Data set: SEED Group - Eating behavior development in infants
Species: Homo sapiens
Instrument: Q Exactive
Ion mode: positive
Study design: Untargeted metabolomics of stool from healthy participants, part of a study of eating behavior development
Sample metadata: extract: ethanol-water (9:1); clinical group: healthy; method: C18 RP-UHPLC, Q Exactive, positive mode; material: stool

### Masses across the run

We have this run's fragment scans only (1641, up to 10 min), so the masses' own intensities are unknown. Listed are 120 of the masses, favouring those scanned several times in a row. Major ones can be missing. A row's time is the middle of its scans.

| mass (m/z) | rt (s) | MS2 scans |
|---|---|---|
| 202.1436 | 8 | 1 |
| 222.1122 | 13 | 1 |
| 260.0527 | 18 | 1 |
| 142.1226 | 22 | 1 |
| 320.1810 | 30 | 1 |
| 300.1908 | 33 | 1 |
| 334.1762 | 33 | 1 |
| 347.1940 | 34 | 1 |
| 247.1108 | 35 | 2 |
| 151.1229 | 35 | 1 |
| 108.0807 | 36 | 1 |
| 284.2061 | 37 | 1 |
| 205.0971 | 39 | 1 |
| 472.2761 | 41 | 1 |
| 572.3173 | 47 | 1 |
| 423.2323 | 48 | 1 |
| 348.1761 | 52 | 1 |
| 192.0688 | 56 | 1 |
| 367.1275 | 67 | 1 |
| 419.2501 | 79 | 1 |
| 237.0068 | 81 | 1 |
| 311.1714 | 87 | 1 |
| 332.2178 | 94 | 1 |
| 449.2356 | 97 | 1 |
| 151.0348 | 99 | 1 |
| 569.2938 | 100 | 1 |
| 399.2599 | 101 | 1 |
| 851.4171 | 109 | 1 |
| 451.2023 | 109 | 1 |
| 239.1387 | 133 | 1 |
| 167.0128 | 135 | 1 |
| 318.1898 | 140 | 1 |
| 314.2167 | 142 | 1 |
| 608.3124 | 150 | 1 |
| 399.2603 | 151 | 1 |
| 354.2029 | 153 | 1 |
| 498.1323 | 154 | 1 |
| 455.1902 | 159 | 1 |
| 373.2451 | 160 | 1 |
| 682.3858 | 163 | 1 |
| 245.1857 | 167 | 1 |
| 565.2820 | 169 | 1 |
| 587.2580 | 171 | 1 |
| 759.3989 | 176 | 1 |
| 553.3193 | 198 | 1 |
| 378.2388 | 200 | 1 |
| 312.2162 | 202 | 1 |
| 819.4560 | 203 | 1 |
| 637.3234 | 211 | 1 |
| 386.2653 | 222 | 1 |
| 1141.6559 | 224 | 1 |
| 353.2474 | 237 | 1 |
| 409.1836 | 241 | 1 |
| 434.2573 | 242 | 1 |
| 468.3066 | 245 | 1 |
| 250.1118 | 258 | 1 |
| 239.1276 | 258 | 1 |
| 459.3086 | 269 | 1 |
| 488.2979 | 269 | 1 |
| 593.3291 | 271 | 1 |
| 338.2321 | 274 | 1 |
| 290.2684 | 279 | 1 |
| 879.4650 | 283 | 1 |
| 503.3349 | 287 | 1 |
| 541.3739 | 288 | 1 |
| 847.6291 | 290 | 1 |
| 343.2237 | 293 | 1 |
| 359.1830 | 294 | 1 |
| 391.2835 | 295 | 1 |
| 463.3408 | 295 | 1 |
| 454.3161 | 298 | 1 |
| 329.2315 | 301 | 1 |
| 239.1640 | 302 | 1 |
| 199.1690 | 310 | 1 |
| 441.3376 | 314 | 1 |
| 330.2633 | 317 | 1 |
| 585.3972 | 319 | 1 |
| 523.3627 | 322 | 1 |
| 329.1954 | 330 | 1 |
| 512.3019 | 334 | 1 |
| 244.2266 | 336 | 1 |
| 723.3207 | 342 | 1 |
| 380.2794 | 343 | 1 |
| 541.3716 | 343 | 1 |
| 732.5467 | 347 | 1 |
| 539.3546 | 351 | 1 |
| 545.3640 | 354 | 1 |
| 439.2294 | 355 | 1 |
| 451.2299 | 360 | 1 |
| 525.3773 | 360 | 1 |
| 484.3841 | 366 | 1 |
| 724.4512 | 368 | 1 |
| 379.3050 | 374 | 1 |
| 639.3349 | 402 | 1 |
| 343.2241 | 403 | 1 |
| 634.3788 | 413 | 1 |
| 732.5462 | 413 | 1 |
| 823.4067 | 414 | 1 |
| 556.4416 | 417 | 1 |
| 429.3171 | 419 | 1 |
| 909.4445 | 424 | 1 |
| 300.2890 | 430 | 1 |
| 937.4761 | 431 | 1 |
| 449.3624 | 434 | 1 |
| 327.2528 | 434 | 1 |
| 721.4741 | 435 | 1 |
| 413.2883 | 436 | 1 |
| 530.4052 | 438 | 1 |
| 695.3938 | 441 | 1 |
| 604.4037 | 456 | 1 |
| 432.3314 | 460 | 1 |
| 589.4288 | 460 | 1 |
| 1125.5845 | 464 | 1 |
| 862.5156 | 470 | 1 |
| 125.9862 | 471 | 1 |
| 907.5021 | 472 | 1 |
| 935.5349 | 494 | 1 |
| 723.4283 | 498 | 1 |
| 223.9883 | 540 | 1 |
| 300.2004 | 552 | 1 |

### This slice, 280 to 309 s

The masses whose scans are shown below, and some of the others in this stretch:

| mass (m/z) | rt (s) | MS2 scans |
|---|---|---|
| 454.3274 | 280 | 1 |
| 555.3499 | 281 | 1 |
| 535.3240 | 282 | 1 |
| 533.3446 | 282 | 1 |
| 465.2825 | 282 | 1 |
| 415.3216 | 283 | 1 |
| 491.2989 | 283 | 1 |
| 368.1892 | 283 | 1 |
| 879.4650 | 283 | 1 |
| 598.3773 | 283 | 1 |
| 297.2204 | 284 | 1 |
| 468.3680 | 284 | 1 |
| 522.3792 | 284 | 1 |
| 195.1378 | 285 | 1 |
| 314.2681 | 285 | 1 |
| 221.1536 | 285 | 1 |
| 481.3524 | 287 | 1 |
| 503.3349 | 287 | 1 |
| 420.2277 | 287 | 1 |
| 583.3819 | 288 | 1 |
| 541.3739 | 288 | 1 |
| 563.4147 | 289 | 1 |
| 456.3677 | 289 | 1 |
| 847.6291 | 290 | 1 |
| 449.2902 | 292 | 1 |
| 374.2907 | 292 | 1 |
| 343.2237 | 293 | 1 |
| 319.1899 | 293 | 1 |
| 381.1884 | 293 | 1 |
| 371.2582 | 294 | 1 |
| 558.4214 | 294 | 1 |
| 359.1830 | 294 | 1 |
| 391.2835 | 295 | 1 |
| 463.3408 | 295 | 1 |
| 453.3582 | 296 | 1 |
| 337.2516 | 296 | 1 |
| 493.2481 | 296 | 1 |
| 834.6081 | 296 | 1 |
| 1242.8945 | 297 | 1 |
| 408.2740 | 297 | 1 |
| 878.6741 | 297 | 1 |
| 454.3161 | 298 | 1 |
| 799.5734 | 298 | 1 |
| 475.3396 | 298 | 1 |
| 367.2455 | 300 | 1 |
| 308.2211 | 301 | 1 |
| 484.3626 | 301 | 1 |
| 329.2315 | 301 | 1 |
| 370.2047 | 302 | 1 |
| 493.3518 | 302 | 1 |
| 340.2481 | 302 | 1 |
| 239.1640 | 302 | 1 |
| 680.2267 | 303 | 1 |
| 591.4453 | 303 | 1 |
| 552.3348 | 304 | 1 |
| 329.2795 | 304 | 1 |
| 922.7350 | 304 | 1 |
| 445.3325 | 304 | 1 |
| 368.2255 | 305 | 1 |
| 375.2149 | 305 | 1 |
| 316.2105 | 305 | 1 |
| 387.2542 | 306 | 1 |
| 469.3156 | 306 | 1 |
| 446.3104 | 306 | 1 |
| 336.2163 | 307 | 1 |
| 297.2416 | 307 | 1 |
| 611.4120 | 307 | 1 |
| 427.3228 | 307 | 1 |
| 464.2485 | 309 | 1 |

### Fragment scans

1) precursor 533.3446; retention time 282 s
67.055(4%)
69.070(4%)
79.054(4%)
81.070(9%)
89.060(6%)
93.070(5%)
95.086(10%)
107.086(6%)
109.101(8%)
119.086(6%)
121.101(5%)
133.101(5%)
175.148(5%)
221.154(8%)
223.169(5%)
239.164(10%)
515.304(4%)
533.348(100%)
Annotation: Small ions: 133.101 C10H13+, 121.101 C9H13+, 119.086 C9H11+, 109.101 C8H13+, 107.086 C8H11+, 95.086 C7H11+, 93.070 C7H9+, 89.060 C4H9O2+, 81.070 C6H9+, 79.054 C6H7+, 69.070 C5H9+, 67.055 C5H7+. Often a marker: 89.060 (polyethylene glycol unit); isomers are possible.

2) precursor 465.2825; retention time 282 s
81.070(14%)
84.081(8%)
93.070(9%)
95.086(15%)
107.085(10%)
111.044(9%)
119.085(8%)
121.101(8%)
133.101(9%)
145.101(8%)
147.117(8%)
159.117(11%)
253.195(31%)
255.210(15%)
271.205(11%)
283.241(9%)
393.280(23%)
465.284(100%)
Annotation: Small ions: 159.117 C12H15+, 147.117 C11H15+, 145.101 C11H13+, 133.101 C10H13+, 121.101 C9H13+, 119.085 C9H11+, 111.044 C6H7O2+, 107.085 C8H11+, 95.086 C7H11+, 93.070 C7H9+, 84.081 C5H10N+, 81.070 C6H9+. Often a marker: 84.081 (lysine or pipecolate immonium); isomers are possible.

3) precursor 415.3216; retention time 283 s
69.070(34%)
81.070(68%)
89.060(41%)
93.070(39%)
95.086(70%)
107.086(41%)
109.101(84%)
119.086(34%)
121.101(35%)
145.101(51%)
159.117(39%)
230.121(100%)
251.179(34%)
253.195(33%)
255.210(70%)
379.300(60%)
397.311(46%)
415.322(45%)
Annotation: Composition C27H43O3+; not identified further. Class: Steroids and steroid derivatives.
Peaks:
69.070: C5H9+
81.070: C6H9+
93.070: C7H9+
95.086: C7H11+
107.086: C8H11+
109.101: C8H13+
119.086: C9H11+
121.101: C9H13+
145.101: C11H13+
159.117: C12H15+
253.195: C19H25+
255.210: C19H27+
379.300: C27H39O+
397.311: C27H41O2+
415.322: precursor

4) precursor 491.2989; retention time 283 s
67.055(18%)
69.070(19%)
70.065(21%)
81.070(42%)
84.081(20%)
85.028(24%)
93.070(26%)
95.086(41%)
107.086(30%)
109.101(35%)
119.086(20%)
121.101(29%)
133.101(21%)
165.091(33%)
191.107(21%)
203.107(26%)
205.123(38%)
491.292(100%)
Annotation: Small ions: 133.101 C10H13+, 121.101 C9H13+, 119.086 C9H11+, 109.101 C8H13+, 107.086 C8H11+, 95.086 C7H11+, 93.070 C7H9+, 85.028 C4H5O2+, 84.081 C5H10N+, 81.070 C6H9+, 70.065 C4H8N+, 69.070 C5H9+, 67.055 C5H7+. Often a marker: 84.081 (lysine or pipecolate immonium), 70.065 (proline immonium); isomers are possible.

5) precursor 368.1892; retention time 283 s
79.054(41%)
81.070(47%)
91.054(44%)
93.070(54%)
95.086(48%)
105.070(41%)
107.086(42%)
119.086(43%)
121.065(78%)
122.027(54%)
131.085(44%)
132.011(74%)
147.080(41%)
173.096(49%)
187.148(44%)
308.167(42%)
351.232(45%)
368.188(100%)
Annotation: Likely formula C19H29NO4S ([M+H]+, ion C19H30NO4S+).
Peaks:
79.054: C6H7+
81.070: C6H9+
91.054: C7H7+
93.070: C7H9+
95.086: C7H11+
105.070: C8H9+
107.086: C8H11+
119.086: C9H11+
121.065: C8H9O+
122.027: C3H8NO2S+
131.085: C10H11+
132.011: C4H6NO2S+
147.080: C10H11O+
173.096: C12H13O+
187.148: C14H19+
308.167: C17H26NO2S+
368.188: precursor

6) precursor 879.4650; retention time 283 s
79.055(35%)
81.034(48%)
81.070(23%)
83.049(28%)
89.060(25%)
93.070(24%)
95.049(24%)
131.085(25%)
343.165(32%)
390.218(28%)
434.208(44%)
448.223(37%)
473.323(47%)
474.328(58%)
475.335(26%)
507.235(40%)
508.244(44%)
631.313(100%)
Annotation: Small ions: 131.085 C10H11+, 95.049 C6H7O+, 93.070 C7H9+, 89.060 C4H9O2+, 83.049 C5H7O+, 81.070 C6H9+, 81.034 C5H5O+, 79.055 C6H7+. Often a marker: 89.060 (polyethylene glycol unit); isomers are possible.

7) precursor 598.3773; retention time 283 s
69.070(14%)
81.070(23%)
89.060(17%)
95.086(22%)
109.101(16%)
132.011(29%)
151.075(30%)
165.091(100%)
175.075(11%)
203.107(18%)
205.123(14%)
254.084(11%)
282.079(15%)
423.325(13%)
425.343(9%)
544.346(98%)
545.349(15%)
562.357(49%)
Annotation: Precursor loses 2 H2O to 562.357, 3 H2O to 544.346. Small ions: 109.101 C8H13+, 95.086 C7H11+, 89.060 C4H9O2+, 81.070 C6H9+, 69.070 C5H9+. Often a marker: 89.060 (polyethylene glycol unit); isomers are possible. Candidate ion formulas, none certain: C32H56NO7S+ 0.10.

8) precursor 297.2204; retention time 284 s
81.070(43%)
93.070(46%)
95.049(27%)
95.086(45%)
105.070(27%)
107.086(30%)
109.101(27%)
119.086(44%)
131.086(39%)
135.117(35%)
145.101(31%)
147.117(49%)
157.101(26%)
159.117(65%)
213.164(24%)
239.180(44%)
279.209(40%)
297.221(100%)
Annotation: Small ions: 159.117 C12H15+, 157.101 C12H13+, 147.117 C11H15+, 145.101 C11H13+, 135.117 C10H15+, 131.086 C10H11+, 119.086 C9H11+, 109.101 C8H13+, 107.086 C8H11+, 105.070 C8H9+, 95.086 C7H11+, 95.049 C6H7O+, 93.070 C7H9+, 81.070 C6H9+.

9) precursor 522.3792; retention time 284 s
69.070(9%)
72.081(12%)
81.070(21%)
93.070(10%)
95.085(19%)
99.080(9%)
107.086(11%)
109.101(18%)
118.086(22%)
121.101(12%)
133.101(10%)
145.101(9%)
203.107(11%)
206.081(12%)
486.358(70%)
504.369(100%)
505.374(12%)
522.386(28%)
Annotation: Likely formula C30H51NO6 ([M+H]+, ion C30H52NO6+).
Peaks:
69.070: C5H9+
72.081: C4H10N+
81.070: C6H9+
93.070: C7H9+
95.085: C7H11+
99.080: C6H11O+
107.086: C8H11+
109.101: C8H13+
118.086: C5H12NO2+
121.101: C9H13+
133.101: C10H13+
145.101: C11H13+
203.107: C13H15O2+
206.081: C11H12NO3+
486.358: C30H48NO4+
504.369: C30H50NO5+

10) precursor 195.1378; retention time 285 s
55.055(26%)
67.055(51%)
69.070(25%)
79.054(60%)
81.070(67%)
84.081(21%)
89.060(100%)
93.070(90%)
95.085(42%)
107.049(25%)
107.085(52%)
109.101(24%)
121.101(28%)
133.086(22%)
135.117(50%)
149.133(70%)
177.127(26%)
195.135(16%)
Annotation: Precursor loses H2O to 177.127, CH2O2 to 149.133, C2H4O2 to 135.117. Small ions: 149.133 C11H17+, 135.117 C10H15+, 121.101 C9H13+, 109.101 C8H13+, 107.085 C8H11+, 107.049 C7H7O+, 95.085 C7H11+, 93.070 C7H9+, 89.060 C4H9O2+, 81.070 C6H9+, 79.054 C6H7+, 69.070 C5H9+, 67.055 C5H7+, 55.055 C4H7+. Often a marker: 89.060 (polyethylene glycol unit); isomers are possible.

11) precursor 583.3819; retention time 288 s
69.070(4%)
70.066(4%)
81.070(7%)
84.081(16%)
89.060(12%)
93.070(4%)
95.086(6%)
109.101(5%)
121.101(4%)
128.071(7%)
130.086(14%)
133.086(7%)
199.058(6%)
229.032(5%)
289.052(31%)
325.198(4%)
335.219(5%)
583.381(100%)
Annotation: Small ions: 133.086 C6H13O3+, 130.086 C6H12NO2+, 128.071 C6H10NO2+, 121.101 C9H13+, 109.101 C8H13+, 95.086 C7H11+, 93.070 C7H9+, 89.060 C4H9O2+, 84.081 C5H10N+, 81.070 C6H9+, 70.066 C4H8N+, 69.070 C5H9+. Often a marker: 133.086 (polyethylene glycol unit), 89.060 (polyethylene glycol unit), 84.081 (lysine or pipecolate immonium); isomers are possible.

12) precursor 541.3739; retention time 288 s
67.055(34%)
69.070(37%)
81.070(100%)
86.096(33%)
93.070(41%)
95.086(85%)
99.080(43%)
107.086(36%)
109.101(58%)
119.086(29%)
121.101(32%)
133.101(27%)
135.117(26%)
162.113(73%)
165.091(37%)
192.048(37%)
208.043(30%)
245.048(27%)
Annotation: Small ions: 162.113 C7H16NO3+, 135.117 C10H15+, 133.101 C10H13+, 121.101 C9H13+, 119.086 C9H11+, 109.101 C8H13+, 107.086 C8H11+, 99.080 C6H11O+, 95.086 C7H11+, 93.070 C7H9+, 86.096 C5H12N+, 81.070 C6H9+, 69.070 C5H9+, 67.055 C5H7+. Often a marker: 86.096 (leucine or isoleucine immonium); isomers are possible. Candidate ion formulas, none certain: C31H49N4O4+ 0.10.

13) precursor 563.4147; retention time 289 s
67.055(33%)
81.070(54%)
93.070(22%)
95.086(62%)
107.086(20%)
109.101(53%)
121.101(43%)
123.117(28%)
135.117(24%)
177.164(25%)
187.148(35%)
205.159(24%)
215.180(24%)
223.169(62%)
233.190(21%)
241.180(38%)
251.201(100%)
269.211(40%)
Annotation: Candidate ion formulas, none certain: C30H59O9+ 0.79. The first would be C30H58O9 as [M+H]+. If C30H59O9+: fragments: 269.211 C16H29O3+, 251.201 C16H27O2+, 241.180 C14H25O3+, 233.190 C16H25O+, 223.169 C14H23O2+, 215.180 C16H23+, 205.159 C14H21O+, 187.148 C14H19+, 177.164 C13H21+, 135.117 C10H15+, 123.117 C9H15+, 121.101 C9H13+, 109.101 C8H13+, 107.086 C8H11+, 95.086 C7H11+, 93.070 C7H9+, 81.070 C6H9+, 67.055 C5H7+.

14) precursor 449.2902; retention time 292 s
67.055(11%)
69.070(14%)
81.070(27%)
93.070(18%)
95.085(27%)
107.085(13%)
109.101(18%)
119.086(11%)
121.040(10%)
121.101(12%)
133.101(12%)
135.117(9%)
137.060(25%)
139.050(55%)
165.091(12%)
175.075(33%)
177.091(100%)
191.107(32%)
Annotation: Best ion formula, uncertain: C26H41O6+. This scan alone may not settle the call.
Peaks:
67.055: C5H7+
69.070: C5H9+
81.070: C6H9+
93.070: C7H9+
95.085: C7H11+
107.085: C8H11+
109.101: C8H13+
119.086: C9H11+
121.101: C9H13+
133.101: C10H13+
135.117: C10H15+
137.060: C8H9O2+
165.091: C10H13O2+
175.075: C11H11O2+
177.091: C11H13O2+
191.107: C12H15O2+

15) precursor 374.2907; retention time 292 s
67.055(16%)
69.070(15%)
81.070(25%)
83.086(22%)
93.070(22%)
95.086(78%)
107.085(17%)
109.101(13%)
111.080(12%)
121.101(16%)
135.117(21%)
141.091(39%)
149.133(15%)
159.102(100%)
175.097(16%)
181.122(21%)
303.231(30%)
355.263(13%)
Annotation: Tentatively the lipid FA 20:2;O3 (C20H36O5, [M+NH4]+).
Peaks:
67.055: C5H7+
69.070: C5H9+
81.070: C6H9+
83.086: C6H11+
93.070: C7H9+
95.086: C7H11+
107.085: C8H11+
109.101: C8H13+
111.080: C7H11O+
121.101: C9H13+
135.117: C10H15+
141.091: C8H13O2+
149.133: C11H17+
159.102: C8H15O3+
175.097: C8H15O4+
181.122: C11H17O2+
303.231: C20H31O2+

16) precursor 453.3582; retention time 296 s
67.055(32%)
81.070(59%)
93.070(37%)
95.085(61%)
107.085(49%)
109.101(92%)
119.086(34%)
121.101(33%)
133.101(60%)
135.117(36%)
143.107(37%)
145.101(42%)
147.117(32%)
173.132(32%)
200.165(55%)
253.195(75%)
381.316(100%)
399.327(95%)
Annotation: Tentatively 5beta-Bufol, CC(CCCC(C)(O)CO)C1CCC2C3C(O)CC4CC(O)CCC4(C)C3CC(O)C12C or a related isomer (C27H48O5, [M+H]+). Class: Steroids and steroid derivatives.
Peaks:
67.055: C5H7+
81.070: C6H9+
93.070: C7H9+
95.085: C7H11+
107.085: C8H11+
109.101: C8H13+
119.086: C9H11+
121.101: C9H13+
133.101: C10H13+
135.117: C10H15+
143.107: C8H15O2+
145.101: C11H13+
147.117: C11H15+
173.132: C13H17+
381.316: C27H41O+
399.327: C27H43O2+

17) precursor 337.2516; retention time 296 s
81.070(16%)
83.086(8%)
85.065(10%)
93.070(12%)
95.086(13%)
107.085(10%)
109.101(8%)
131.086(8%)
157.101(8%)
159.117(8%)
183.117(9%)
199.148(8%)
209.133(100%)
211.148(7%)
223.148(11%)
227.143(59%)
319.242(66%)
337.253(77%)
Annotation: Best ion formula, uncertain: C24H33O+.
Peaks:
81.070: C6H9+
83.086: C6H11+
85.065: C5H9O+
93.070: C7H9+
95.086: C7H11+
107.085: C8H11+
109.101: C8H13+
131.086: C10H11+
157.101: C12H13+
159.117: C12H15+
183.117: C14H15+
199.148: C15H19+
209.133: C16H17+
211.148: C16H19+
223.148: C17H19+
227.143: C16H19O+
319.242: C24H31+
337.253: precursor

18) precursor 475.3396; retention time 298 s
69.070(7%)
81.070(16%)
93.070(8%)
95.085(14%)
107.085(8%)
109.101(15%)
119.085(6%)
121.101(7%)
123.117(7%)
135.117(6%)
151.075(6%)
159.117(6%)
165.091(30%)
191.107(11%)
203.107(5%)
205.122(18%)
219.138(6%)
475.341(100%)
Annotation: Appears at about the same time as scan 16, and together they fit one molecule, C27H48O5, as [M+H]+ there and [M+Na]+ here. The ion is then C27H48NaO5+.
Peaks:
69.070: C5H9+
81.070: C6H9+
93.070: C7H9+
95.085: C7H11+
107.085: C8H11+
109.101: C8H13+
119.085: C9H11+
121.101: C9H13+
123.117: C9H15+
135.117: C10H15+
151.075: C9H11O2+
159.117: C12H15+
165.091: C10H13O2+
191.107: C12H15O2+
203.107: C13H15O2+
205.122: C13H17O2+
219.138: C14H19O2+
475.341: precursor

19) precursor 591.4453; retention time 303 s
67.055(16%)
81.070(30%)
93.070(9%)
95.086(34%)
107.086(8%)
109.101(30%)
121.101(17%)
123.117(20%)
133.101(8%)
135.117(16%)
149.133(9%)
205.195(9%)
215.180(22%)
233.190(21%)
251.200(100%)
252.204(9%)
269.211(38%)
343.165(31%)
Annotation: Candidate ion formulas, none certain: C32H63O9+ 0.73. The first would be C32H62O9 as [M+H]+. If C32H63O9+: fragments: 269.211 C16H29O3+, 251.200 C16H27O2+, 233.190 C16H25O+, 215.180 C16H23+, 205.195 C15H25+, 149.133 C11H17+, 135.117 C10H15+, 133.101 C10H13+, 123.117 C9H15+, 121.101 C9H13+, 109.101 C8H13+, 107.086 C8H11+, 95.086 C7H11+, 93.070 C7H9+, 81.070 C6H9+, 67.055 C5H7+.

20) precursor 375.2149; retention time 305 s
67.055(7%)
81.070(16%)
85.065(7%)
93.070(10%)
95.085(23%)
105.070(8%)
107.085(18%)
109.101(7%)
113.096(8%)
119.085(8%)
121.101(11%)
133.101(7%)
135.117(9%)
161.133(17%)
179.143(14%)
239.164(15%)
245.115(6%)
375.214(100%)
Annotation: Small ions: 161.133 C12H17+, 135.117 C10H15+, 133.101 C10H13+, 121.101 C9H13+, 119.085 C9H11+, 113.096 C7H13O+, 109.101 C8H13+, 107.085 C8H11+, 105.070 C8H9+, 95.085 C7H11+, 93.070 C7H9+, 85.065 C5H9O+, 81.070 C6H9+, 67.055 C5H7+.

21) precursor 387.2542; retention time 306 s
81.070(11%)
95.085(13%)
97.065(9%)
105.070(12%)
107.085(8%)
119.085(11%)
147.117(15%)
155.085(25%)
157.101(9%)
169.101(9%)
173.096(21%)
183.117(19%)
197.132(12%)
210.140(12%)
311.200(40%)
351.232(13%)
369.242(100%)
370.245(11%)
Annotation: Composition C24H35O4+; not identified further. Class: Steroids and steroid derivatives.
Ranked candidates:
12alpha-hydroxy-3-oxochola-4,6-dien-24-oate, CC(CCC(=O)O)C1CCC2C3C=CC4=CC(=O)CCC4(C)C3CC(O)C12C as [M+H]+ (0.30)
7alpha,12alpha-dihydroxy-3-oxochol-4-en-24-oate, CC(CCC(=O)O)C1CCC2C3C(O)CC4=CC(=O)CCC4(C)C3CC(O)C12C as [M+H-H2O]+ (0.05)
none of these (0.65)
Peaks:
81.070: C6H9+
95.085: C7H11+
97.065: C6H9O+
105.070: C8H9+
107.085: C8H11+
119.085: C9H11+
147.117: C11H15+
155.085: C12H11+
157.101: C12H13+
169.101: C13H13+
173.096: C12H13O+
183.117: C14H15+
197.132: C15H17+
210.140: C16H18+•
311.200: C21H27O2+
351.232: C24H31O2+
369.242: C24H33O3+

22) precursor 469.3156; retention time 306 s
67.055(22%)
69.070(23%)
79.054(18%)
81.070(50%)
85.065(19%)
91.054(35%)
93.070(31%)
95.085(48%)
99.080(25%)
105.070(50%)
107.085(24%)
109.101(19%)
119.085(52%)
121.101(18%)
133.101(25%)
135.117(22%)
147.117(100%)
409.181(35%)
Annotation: Best ion formula, uncertain: C26H45O7+. Another ion of the same compound would help confirm this.
Peaks:
67.055: C5H7+
69.070: C5H9+
79.054: C6H7+
81.070: C6H9+
85.065: C5H9O+
91.054: C7H7+
93.070: C7H9+
95.085: C7H11+
99.080: C6H11O+
105.070: C8H9+
107.085: C8H11+
109.101: C8H13+
119.085: C9H11+
121.101: C9H13+
133.101: C10H13+
135.117: C10H15+
147.117: C11H15+

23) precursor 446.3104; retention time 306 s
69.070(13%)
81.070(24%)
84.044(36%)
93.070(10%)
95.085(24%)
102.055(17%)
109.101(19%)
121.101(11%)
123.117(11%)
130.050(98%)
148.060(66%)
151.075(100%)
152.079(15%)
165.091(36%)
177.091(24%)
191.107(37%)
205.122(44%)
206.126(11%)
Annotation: Best ion formula, uncertain: C23H44NO7+.
Peaks:
69.070: C5H9+
81.070: C6H9+
84.044: C4H6NO+
93.070: C7H9+
95.085: C7H11+
102.055: C4H8NO2+
109.101: C8H13+
121.101: C9H13+
123.117: C9H15+
130.050: C5H8NO3+
148.060: C5H10NO4+
151.075: C9H11O2+
165.091: C10H13O2+
177.091: C11H13O2+
191.107: C12H15O2+
205.122: C13H17O2+

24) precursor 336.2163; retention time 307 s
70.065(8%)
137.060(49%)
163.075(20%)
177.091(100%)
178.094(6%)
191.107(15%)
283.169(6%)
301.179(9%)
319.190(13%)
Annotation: Composition C19H30NO4+; not identified further.
Peaks:
137.060: C8H9O2+
163.075: C10H11O2+
177.091: C11H13O2+
191.107: C12H15O2+
283.169: C19H23O2+
301.179: C19H25O3+
319.190: C19H27O4+

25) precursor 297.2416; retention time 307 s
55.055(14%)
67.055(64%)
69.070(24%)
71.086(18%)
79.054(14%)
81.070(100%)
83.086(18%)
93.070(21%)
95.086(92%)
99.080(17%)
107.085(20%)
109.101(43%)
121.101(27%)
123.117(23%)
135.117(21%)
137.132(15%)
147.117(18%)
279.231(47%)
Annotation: Composition C18H33O3+; not identified further.
Peaks:
55.055: C4H7+
67.055: C5H7+
69.070: C5H9+
71.086: C5H11+
79.054: C6H7+
81.070: C6H9+
83.086: C6H11+
93.070: C7H9+
95.086: C7H11+
99.080: C6H11O+
107.085: C8H11+
109.101: C8H13+
121.101: C9H13+
123.117: C9H15+
135.117: C10H15+
137.132: C10H17+
147.117: C11H15+
279.231: C18H31O2+

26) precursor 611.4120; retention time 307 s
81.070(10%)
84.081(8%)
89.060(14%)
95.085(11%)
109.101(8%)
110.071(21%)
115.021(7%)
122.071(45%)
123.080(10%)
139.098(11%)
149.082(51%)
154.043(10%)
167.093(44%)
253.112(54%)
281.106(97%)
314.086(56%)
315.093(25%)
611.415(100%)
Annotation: Small ions: 139.098 C6H11N4+, 122.071 C6H8N3+, 110.071 C5H8N3+, 109.101 C8H13+, 95.085 C7H11+, 89.060 C4H9O2+, 84.081 C5H10N+, 81.070 C6H9+. Often a marker: 110.071 (histidine immonium); isomers are possible.

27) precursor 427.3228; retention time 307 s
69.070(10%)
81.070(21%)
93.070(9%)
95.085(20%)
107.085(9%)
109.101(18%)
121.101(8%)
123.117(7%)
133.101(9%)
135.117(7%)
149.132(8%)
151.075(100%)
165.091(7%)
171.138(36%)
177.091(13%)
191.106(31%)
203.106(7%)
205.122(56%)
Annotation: Composition C28H43O3+; not identified further. Class: Prenol lipids.
Ranked candidates for C28H42O3 [M+H]+:
13'-Hydroxy-gamma-tocotrienol, CC(=CCCC(C)=CCCC(C)=CCCC1(C)CCc2cc(O)c(C)c(C)c2O1)CO (0.19)
none of these (0.81)
Peaks:
69.070: C5H9+
81.070: C6H9+
93.070: C7H9+
95.085: C7H11+
107.085: C8H11+
109.101: C8H13+
121.101: C9H13+
123.117: C9H15+
133.101: C10H13+
135.117: C10H15+
149.132: C11H17+
151.075: C9H11O2+
165.091: C10H13O2+
171.138: C10H19O2+
177.091: C11H13O2+
191.106: C12H15O2+
203.106: C13H15O2+
205.122: C13H17O2+

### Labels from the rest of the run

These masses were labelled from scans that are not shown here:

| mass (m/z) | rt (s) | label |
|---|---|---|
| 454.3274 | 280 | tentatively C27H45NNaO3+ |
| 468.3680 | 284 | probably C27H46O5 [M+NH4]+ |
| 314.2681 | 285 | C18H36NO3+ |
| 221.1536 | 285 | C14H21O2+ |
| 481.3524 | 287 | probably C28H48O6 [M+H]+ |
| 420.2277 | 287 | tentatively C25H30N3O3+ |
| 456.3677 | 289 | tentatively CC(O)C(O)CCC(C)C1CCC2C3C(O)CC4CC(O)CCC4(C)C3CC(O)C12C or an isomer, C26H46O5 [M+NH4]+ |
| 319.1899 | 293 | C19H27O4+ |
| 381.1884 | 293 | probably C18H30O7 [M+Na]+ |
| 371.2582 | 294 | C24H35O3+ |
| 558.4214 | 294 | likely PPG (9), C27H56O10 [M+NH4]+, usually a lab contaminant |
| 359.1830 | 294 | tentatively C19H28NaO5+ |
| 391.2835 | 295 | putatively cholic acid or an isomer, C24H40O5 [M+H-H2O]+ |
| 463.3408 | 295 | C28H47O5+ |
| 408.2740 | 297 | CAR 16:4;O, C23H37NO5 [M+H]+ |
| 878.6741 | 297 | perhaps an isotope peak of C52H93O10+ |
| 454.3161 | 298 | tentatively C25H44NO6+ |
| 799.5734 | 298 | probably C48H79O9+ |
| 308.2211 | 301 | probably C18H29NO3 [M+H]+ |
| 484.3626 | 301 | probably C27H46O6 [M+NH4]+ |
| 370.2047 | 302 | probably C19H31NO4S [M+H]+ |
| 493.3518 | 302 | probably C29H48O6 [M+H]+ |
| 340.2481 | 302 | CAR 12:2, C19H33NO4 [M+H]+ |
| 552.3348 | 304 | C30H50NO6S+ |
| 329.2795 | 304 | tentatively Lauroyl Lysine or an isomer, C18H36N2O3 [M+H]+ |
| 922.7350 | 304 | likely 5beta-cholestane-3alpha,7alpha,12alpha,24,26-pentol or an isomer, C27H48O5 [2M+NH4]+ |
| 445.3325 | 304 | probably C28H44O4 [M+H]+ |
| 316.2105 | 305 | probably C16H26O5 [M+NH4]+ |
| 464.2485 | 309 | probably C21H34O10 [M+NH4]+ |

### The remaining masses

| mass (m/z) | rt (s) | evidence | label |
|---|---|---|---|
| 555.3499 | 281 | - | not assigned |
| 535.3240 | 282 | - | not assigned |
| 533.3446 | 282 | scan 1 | not assigned |
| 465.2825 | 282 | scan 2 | not assigned |
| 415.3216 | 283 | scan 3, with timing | probably [M+H-2H2O]+ of the molecule that gives 468.3680 (C27H46O5) |
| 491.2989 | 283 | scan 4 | not assigned |
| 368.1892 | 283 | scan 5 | probably C19H29NO4S [M+H]+ |
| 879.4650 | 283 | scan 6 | not assigned |
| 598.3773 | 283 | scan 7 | not assigned |
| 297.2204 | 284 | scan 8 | not assigned |
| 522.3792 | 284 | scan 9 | probably C30H51NO6 [M+H]+ |
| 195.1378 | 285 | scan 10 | not assigned |
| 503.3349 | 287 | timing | probably [M+Na]+ of the molecule that gives 481.3524 (C28H48O6) |
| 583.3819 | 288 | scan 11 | not assigned |
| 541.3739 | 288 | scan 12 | not assigned |
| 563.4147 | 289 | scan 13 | not assigned |
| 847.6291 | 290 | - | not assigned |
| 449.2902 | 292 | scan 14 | tentatively C26H41O6+ |
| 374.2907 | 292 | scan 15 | tentatively FA 20:2;O3, C20H36O5 [M+NH4]+ |
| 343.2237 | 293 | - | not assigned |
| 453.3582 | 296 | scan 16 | tentatively 5beta-Bufol or an isomer, C27H48O5 [M+H]+ |
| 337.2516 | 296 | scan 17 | tentatively C24H33O+ |
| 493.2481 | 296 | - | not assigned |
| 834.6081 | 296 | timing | probably [2M+NH4]+ of the molecule that gives 391.2835 (putatively cholic acid or an isomer) |
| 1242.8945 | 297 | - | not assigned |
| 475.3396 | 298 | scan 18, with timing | probably [M+Na]+ of the molecule that gives 453.3582 (tentatively 5beta-Bufol or an isomer) |
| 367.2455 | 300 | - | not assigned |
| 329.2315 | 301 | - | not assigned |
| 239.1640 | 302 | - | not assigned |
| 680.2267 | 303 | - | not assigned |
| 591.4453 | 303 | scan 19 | not assigned |
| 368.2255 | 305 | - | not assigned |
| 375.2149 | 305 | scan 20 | not assigned |
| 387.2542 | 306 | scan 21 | C24H35O4+ |
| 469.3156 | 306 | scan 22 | tentatively C26H45O7+ |
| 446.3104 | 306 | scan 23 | tentatively C23H44NO7+ |
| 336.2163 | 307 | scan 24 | C19H30NO4+ |
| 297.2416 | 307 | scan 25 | C18H33O3+ |
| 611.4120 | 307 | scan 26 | not assigned |
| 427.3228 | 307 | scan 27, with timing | probably [M+H-H2O]+ of the molecule that gives 445.3325 (C28H44O4) |

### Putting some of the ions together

- At 284 s, 2 masses probably come from one molecule, C27H46O5: 468.3680 [M+NH4]+ and 415.3216 [M+H-2H2O]+.
- At 287 s, 2 masses probably come from one molecule, C28H48O6: 481.3524 [M+H]+ and 503.3349 [M+Na]+.
- At 295 s, 2 masses probably come from one molecule, putatively cholic acid or an isomer (C24H40O5): 391.2835 [M+H-H2O]+ and 834.6081 [2M+NH4]+.
- At 296 s, 2 masses probably come from one molecule, tentatively 5beta-Bufol or an isomer (C27H48O5): 453.3582 [M+H]+ and 475.3396 [M+Na]+.
- At 304 s, 2 masses probably come from one molecule, C28H44O4: 445.3325 [M+H]+ and 427.3228 [M+H-H2O]+.